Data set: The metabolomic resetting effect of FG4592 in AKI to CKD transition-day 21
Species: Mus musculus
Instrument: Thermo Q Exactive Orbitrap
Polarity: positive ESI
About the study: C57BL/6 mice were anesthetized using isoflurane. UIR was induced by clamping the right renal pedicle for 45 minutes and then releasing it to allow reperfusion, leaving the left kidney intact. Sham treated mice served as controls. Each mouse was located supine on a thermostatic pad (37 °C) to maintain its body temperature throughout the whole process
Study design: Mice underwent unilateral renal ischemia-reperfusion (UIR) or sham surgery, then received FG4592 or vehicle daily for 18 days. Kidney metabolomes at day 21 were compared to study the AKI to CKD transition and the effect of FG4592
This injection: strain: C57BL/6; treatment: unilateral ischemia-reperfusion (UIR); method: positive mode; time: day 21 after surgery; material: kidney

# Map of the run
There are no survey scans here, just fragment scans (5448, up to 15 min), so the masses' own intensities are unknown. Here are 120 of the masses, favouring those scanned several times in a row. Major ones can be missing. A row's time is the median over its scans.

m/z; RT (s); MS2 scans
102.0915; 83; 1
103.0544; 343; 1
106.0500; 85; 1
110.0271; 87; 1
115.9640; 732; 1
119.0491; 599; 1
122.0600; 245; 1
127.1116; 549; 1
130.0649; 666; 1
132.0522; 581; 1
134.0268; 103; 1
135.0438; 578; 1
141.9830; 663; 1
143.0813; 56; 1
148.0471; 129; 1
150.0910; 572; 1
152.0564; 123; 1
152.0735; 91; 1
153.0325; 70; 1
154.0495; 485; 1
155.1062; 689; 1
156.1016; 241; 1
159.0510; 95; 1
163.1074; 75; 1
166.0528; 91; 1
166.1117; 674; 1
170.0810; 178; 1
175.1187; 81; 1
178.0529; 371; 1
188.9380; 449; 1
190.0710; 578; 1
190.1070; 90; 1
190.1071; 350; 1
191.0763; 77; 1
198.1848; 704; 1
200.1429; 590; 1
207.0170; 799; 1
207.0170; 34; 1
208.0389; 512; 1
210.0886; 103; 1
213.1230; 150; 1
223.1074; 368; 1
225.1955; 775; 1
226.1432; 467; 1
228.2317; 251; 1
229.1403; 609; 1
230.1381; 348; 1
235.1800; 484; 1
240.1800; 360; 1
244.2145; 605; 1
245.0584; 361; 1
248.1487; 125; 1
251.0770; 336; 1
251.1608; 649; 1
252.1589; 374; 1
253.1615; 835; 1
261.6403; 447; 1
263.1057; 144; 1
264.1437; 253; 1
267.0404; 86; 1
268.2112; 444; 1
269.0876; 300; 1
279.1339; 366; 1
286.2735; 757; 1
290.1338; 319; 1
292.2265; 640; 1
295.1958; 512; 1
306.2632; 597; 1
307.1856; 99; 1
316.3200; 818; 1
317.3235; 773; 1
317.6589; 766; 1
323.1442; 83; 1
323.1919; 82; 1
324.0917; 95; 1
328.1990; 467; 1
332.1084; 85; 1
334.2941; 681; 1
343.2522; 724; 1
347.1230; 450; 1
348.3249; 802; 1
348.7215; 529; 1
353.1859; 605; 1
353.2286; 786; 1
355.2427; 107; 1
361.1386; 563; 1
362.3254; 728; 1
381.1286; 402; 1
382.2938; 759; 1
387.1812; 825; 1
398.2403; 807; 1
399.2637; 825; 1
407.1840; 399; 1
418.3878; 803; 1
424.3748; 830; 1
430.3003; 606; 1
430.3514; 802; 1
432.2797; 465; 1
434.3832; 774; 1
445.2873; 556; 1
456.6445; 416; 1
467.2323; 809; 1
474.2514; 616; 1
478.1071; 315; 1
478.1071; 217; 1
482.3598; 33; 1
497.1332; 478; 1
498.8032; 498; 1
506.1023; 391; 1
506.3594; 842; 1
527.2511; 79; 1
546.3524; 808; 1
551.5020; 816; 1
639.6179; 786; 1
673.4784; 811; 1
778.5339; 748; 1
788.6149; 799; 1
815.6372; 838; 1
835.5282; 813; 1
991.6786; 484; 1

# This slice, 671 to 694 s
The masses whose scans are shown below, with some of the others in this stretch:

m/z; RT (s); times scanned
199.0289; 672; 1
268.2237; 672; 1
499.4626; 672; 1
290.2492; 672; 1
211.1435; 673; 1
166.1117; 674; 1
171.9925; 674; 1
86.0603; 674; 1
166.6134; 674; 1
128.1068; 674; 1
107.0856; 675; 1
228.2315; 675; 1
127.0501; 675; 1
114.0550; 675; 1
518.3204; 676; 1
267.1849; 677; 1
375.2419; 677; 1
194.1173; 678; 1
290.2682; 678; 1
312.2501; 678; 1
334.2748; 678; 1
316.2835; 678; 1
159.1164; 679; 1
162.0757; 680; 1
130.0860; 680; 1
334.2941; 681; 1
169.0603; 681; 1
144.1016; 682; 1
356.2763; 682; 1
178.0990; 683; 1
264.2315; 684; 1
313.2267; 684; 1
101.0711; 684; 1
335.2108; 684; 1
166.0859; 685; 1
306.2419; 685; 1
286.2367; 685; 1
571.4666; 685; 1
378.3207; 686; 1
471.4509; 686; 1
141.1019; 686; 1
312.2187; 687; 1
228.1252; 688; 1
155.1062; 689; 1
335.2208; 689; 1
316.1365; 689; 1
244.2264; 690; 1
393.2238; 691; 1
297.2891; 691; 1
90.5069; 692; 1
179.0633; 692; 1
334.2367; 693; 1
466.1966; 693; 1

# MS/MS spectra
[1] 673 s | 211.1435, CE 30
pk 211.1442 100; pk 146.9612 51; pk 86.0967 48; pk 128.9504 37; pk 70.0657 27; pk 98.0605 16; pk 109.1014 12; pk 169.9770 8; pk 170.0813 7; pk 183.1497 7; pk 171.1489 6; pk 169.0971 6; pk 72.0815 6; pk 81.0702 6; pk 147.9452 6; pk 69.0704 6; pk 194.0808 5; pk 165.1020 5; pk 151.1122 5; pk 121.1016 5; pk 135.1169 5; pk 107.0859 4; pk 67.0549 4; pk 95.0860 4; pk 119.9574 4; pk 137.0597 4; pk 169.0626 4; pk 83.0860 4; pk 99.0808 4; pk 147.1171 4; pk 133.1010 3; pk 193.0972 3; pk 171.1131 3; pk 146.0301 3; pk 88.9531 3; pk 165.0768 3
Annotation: Tentative composition C11H19N2O2+. Class: Carboxylic acids and derivatives.
Fragment ions:
67.0549 C5H7+
69.0704 C5H9+
70.0657 C4H8N+
72.0815 C4H10N+
81.0702 C6H9+
83.0860 C6H11+
86.0967 C5H12N+
95.0860 C7H11+
98.0605 C5H8NO+
99.0808 C6H11O+
107.0859 C8H11+
109.1014 C8H13+
121.1016 C9H13+ loss of C2H6N2O2
133.1010 C10H13+ loss of CH6N2O2
135.1169 C10H15+ loss of CH4N2O2
137.0597 C8H9O2+ loss of C3H10N2
151.1122 C10H15O+ loss of CH4N2O
165.1020 C9H13N2O+ loss of C2H6O
169.0971 C8H13N2O2+ loss of C3H6
171.1131 C8H15N2O2+ loss of C3H4
183.1497 C10H19N2O+ loss of CO
211.1442 C11H19N2O2+ precursor

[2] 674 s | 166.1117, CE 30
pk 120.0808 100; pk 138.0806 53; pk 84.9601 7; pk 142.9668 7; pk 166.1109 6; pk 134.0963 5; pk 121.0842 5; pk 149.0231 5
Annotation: Precursor loses C2H4 to 138.0806. Low-mass fragments fit 134.0963 C9H12N+, 120.0808 C8H10N+. Possible markers: 120.0808 (phenylalanine immonium). The spectrum may be mixed.

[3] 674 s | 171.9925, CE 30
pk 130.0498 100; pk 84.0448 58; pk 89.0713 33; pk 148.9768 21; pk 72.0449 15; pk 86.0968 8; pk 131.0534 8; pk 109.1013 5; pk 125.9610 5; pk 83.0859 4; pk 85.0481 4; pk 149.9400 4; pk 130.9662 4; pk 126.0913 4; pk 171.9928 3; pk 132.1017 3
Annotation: Not annotated. The spectrum may be mixed.

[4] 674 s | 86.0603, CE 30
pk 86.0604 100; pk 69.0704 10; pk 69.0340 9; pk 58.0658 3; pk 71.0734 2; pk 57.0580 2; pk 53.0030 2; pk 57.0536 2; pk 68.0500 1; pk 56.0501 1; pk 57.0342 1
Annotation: Precursor loses NH3 to 69.0340. Low-mass fragments fit 69.0340 C4H5O+, 68.0500 C4H6N+. The spectrum may be mixed.

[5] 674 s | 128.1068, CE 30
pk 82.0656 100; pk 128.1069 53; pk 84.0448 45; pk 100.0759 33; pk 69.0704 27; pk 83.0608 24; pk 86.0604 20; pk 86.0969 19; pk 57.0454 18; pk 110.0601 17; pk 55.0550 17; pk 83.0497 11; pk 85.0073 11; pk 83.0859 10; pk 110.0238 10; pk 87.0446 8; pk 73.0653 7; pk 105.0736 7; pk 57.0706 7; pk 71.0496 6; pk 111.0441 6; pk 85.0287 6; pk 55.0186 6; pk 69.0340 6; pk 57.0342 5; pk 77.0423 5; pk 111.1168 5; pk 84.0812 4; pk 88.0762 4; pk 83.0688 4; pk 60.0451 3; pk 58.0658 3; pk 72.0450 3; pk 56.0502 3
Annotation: C7H14NO+; most likely C7H13NO as [M+H]+. No structure assigned. The spectrum may be mixed.
Fragment ions:
55.0186 C3H3O+ loss of C4H11N
55.0550 C4H7+ loss of C3H7NO
57.0342 C3H5O+ loss of C4H9N
57.0706 C4H9+ loss of C3H5NO
69.0340 C4H5O+ loss of C3H9N
69.0704 C5H9+ loss of C2H5NO
71.0496 C4H7O+ loss of C3H7N
73.0653 C4H9O+ loss of C3H5N
82.0656 C5H8N+ loss of C2H6O
83.0497 C5H7O+ loss of C2H7N
83.0859 C6H11+ loss of CH3NO
84.0448 C4H6NO+ loss of C3H8
84.0812 C5H10N+ loss of C2H4O
86.0604 C4H8NO+ loss of C3H6
86.0969 C5H12N+ loss of C2H2O
88.0762 C4H10NO+ loss of C3H4
100.0759 C5H10NO+ loss of C2H4
128.1069 C7H14NO+ precursor

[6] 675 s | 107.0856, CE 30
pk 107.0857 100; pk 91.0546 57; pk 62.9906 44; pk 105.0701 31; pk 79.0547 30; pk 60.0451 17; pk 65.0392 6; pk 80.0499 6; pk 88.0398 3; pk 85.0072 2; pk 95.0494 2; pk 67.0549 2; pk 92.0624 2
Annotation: Composition C8H11+; not identified further.

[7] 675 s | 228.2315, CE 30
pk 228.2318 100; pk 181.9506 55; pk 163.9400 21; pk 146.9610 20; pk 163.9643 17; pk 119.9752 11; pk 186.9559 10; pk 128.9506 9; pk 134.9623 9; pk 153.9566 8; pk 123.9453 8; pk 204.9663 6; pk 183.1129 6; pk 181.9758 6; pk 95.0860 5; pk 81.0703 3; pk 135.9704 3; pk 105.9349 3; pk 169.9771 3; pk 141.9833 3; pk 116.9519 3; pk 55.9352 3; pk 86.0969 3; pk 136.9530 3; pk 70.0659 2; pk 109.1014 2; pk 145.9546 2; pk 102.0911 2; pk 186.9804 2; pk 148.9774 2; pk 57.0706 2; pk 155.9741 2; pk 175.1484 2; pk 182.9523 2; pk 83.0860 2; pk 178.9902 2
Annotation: Likely inorganic or metal-containing ion.

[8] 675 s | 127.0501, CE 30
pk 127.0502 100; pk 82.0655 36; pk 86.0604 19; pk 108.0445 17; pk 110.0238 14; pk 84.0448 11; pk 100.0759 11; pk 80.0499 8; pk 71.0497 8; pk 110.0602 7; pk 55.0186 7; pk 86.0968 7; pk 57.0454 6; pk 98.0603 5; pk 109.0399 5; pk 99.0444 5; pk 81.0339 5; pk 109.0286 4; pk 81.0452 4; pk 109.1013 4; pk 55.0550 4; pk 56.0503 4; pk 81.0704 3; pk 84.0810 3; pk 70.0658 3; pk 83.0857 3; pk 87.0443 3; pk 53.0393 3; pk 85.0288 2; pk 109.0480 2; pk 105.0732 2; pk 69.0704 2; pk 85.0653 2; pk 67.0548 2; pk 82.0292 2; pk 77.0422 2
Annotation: C5H7N2O2+; most likely C5H6N2O2 as [M+H]+. No structure assigned. The spectrum may be mixed.

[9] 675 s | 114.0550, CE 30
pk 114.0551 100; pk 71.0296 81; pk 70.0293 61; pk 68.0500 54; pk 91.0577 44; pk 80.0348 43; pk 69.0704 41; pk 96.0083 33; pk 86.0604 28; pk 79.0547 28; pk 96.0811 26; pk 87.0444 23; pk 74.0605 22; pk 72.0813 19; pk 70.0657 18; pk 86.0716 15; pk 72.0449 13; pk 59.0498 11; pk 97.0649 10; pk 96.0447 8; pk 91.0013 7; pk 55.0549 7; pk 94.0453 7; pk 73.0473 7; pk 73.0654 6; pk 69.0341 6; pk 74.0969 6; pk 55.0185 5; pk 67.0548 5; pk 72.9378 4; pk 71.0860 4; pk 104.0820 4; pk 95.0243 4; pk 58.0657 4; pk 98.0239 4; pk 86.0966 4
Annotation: C5H8NO2+; most likely C5H7NO2 as [M+H]+. No structure assigned. The spectrum may be mixed.

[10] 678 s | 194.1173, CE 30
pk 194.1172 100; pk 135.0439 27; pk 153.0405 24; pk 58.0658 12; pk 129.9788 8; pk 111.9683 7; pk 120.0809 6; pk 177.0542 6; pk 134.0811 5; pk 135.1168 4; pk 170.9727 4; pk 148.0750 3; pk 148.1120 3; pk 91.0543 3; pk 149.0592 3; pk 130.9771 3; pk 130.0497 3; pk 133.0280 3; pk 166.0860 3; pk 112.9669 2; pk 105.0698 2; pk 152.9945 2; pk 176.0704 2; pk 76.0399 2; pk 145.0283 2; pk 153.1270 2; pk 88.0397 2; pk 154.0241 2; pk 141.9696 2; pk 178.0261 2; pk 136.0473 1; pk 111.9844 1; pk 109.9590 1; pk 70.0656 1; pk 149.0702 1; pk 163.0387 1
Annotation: Composition C11H16NO2+; not identified further.
Fragment ions:
58.0658 C3H8N+
76.0399 C2H6NO2+
88.0397 C3H6NO2+
91.0543 C7H7+
105.0698 C8H9+ loss of C3H7NO2
120.0809 C8H10N+ loss of C3H6O2
135.0439 C8H7O2+ loss of C3H9N
135.1168 C10H15+ loss of CHNO2
148.0750 C9H10NO+ loss of C2H6O
148.1120 C10H14N+ loss of CH2O2
149.0592 C9H9O2+ loss of C2H7N
166.0860 C9H12NO2+ loss of C2H4
194.1172 C11H16NO2+ precursor

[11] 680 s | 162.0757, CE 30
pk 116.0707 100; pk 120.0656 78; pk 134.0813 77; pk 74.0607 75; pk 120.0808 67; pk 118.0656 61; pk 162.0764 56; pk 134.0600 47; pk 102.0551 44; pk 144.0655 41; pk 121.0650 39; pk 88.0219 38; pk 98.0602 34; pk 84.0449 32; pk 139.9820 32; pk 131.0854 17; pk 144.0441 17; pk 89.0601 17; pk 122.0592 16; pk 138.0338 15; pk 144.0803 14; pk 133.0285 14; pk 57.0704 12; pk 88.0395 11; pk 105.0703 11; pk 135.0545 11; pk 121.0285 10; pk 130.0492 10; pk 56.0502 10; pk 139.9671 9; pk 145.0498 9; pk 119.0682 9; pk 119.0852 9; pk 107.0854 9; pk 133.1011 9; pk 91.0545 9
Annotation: C6H12NO4+; most likely C6H11NO4 as [M+H]+. No structure assigned.
Fragment ions:
56.0502 C3H6N+
57.0704 C4H9+
74.0607 C3H8NO+ loss of C3H4O3
84.0449 C4H6NO+ loss of C2H6O3
88.0395 C3H6NO2+ loss of C3H6O2
89.0601 C4H9O2+ loss of C2H3NO2
98.0602 C5H8NO+ loss of CH2O2 + H2O
102.0551 C4H8NO2+ loss of C2H4O2
116.0707 C5H10NO2+ loss of CH2O2
120.0656 C4H10NO3+ loss of C2H2O
130.0492 C5H8NO3+ loss of CH4O
134.0813 C5H12NO3+ loss of CO
144.0655 C6H10NO3+ loss of H2O
145.0498 C6H9O4+ loss of NH3
162.0764 C6H12NO4+ precursor

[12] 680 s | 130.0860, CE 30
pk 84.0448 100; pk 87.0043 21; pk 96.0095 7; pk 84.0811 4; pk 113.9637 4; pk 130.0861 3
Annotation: Composition C6H12NO2+; not identified further.
Fragment ions:
84.0448 C4H6NO+ loss of C2H6O
84.0811 C5H10N+ loss of CH2O2
130.0861 C6H12NO2+ precursor

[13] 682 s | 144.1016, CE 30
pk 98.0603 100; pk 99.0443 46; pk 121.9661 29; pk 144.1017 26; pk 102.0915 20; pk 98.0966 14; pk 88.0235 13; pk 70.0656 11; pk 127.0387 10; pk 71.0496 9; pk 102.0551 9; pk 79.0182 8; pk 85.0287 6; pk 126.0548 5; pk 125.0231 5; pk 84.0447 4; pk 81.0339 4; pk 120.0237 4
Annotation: Composition C7H14NO2+; not identified further.
Fragment ions:
70.0656 C4H8N+ loss of C3H6O2
71.0496 C4H7O+ loss of C3H7NO
79.0182 C5H3O+
84.0447 C4H6NO+ loss of C3H8O
85.0287 C4H5O2+ loss of C3H9N
98.0603 C5H8NO+ loss of C2H6O
98.0966 C6H12N+ loss of CH2O2
99.0443 C5H7O2+ loss of C2H7N
102.0551 C4H8NO2+ loss of C3H6
102.0915 C5H12NO+ loss of C2H2O
144.1017 C7H14NO2+ precursor

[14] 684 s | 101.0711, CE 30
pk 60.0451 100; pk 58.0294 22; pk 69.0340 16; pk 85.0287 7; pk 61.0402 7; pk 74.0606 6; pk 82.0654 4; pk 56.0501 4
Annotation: Composition C4H9N2O+; not identified further.
Fragment ions:
58.0294 C2H4NO+ loss of C2H5N
60.0451 C2H6NO+ loss of C2H3N
74.0606 C3H8NO+ loss of HCN

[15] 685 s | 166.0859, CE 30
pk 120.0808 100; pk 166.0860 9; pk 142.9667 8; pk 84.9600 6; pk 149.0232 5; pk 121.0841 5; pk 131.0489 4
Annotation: Composition C9H12NO2+; not identified further. Class: Carboxylic acids and derivatives.
Fragment ions:
120.0808 C8H10N+ loss of CH2O2
166.0860 C9H12NO2+ precursor

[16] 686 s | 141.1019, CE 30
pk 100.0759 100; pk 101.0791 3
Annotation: Composition C7H13N2O+; not identified further.
Fragment ions:
100.0759 C5H10NO+ loss of C2H3N

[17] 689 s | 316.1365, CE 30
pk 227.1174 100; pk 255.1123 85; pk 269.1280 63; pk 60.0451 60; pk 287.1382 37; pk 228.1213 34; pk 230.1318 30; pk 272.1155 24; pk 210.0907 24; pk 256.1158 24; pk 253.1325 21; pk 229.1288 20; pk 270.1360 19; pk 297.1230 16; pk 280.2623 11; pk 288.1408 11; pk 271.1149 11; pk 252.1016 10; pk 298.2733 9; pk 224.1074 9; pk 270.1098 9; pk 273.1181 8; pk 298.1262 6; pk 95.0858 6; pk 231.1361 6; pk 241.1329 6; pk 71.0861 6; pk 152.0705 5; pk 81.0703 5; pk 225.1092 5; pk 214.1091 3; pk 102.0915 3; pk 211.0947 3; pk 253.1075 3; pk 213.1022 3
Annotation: C17H19N2O4+; most likely C17H18N2O4 as [M+H]+. No structure assigned. The selected precursor is its M+1 isotope peak.

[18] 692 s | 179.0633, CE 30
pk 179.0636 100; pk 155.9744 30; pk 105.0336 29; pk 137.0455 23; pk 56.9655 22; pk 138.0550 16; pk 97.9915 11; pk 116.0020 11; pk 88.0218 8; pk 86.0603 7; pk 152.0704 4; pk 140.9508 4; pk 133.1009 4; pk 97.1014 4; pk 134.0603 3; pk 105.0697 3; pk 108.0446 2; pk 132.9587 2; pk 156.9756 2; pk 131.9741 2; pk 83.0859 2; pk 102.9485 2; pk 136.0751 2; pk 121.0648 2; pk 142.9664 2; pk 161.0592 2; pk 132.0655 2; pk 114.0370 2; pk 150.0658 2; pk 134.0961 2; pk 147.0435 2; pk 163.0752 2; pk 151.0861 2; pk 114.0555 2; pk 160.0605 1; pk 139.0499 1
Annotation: Low-mass fragments fit 105.0697 C8H9+. The spectrum may be mixed.

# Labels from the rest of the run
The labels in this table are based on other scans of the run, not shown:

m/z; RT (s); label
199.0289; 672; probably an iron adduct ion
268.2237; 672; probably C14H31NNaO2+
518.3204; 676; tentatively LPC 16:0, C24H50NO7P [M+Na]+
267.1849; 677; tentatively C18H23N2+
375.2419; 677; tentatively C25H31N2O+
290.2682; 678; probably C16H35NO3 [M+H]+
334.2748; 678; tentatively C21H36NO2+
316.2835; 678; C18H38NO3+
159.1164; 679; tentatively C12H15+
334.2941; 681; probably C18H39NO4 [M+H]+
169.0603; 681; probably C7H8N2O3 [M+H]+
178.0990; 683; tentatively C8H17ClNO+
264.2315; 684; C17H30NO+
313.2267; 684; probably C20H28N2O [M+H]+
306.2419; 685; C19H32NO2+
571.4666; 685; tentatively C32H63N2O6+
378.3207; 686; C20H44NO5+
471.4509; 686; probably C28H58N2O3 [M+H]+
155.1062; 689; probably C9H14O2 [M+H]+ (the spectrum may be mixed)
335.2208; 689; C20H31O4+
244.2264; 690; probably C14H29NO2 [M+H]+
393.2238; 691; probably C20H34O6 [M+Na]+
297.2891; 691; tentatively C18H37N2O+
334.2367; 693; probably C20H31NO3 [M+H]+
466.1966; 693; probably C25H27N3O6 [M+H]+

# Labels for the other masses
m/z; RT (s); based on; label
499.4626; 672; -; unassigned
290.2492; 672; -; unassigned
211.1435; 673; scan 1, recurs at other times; tentatively C11H19N2O2+ (perhaps background, or a peak's tail)
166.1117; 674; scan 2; unassigned
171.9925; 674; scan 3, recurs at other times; unassigned (perhaps background, or a peak's tail)
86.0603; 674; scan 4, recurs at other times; unassigned (perhaps background, or a peak's tail)
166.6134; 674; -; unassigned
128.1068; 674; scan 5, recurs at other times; probably C7H13NO [M+H]+ (the spectrum may be mixed) (perhaps background, or a peak's tail)
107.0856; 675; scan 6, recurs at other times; probably C8H11+ (perhaps background, or a peak's tail)
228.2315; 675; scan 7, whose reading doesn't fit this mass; unassigned
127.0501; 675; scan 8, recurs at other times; probably C5H6N2O2 [M+H]+ (the spectrum may be mixed) (perhaps background, or a peak's tail)
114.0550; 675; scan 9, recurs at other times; probably C5H7NO2 [M+H]+ (the spectrum may be mixed) (perhaps background, or a peak's tail)
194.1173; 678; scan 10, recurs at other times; C11H16NO2+ (perhaps background, or a peak's tail)
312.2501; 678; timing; probably [M+Na]+ of the molecule that gives 290.2682 (C16H35NO3)
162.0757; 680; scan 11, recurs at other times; probably C6H11NO4 [M+H]+ (perhaps background, or a peak's tail)
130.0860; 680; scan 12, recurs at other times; C6H12NO2+ (perhaps background, or a peak's tail)
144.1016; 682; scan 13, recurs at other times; C7H14NO2+ (perhaps background, or a peak's tail)
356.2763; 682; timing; probably [M+Na]+ of the molecule that gives 334.2941 (C18H39NO4)
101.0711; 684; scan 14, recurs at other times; C4H9N2O+ (perhaps background, or a peak's tail)
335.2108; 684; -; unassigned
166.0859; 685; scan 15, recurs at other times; C9H12NO2+ (perhaps background, or a peak's tail)
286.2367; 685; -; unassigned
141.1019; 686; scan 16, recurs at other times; C7H13N2O+ (perhaps background, or a peak's tail)
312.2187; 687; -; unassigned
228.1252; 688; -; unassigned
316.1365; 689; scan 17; perhaps an isotope peak of C17H19N2O4+
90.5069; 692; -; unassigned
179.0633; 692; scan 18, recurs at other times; unassigned (perhaps background, or a peak's tail)

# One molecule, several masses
- At 678 s, 2 masses probably come from one molecule, C16H35NO3: 290.2682 [M+H]+ and 312.2501 [M+Na]+.
- At 681 s, 2 masses probably come from one molecule, C18H39NO4: 334.2941 [M+H]+ and 356.2763 [M+Na]+.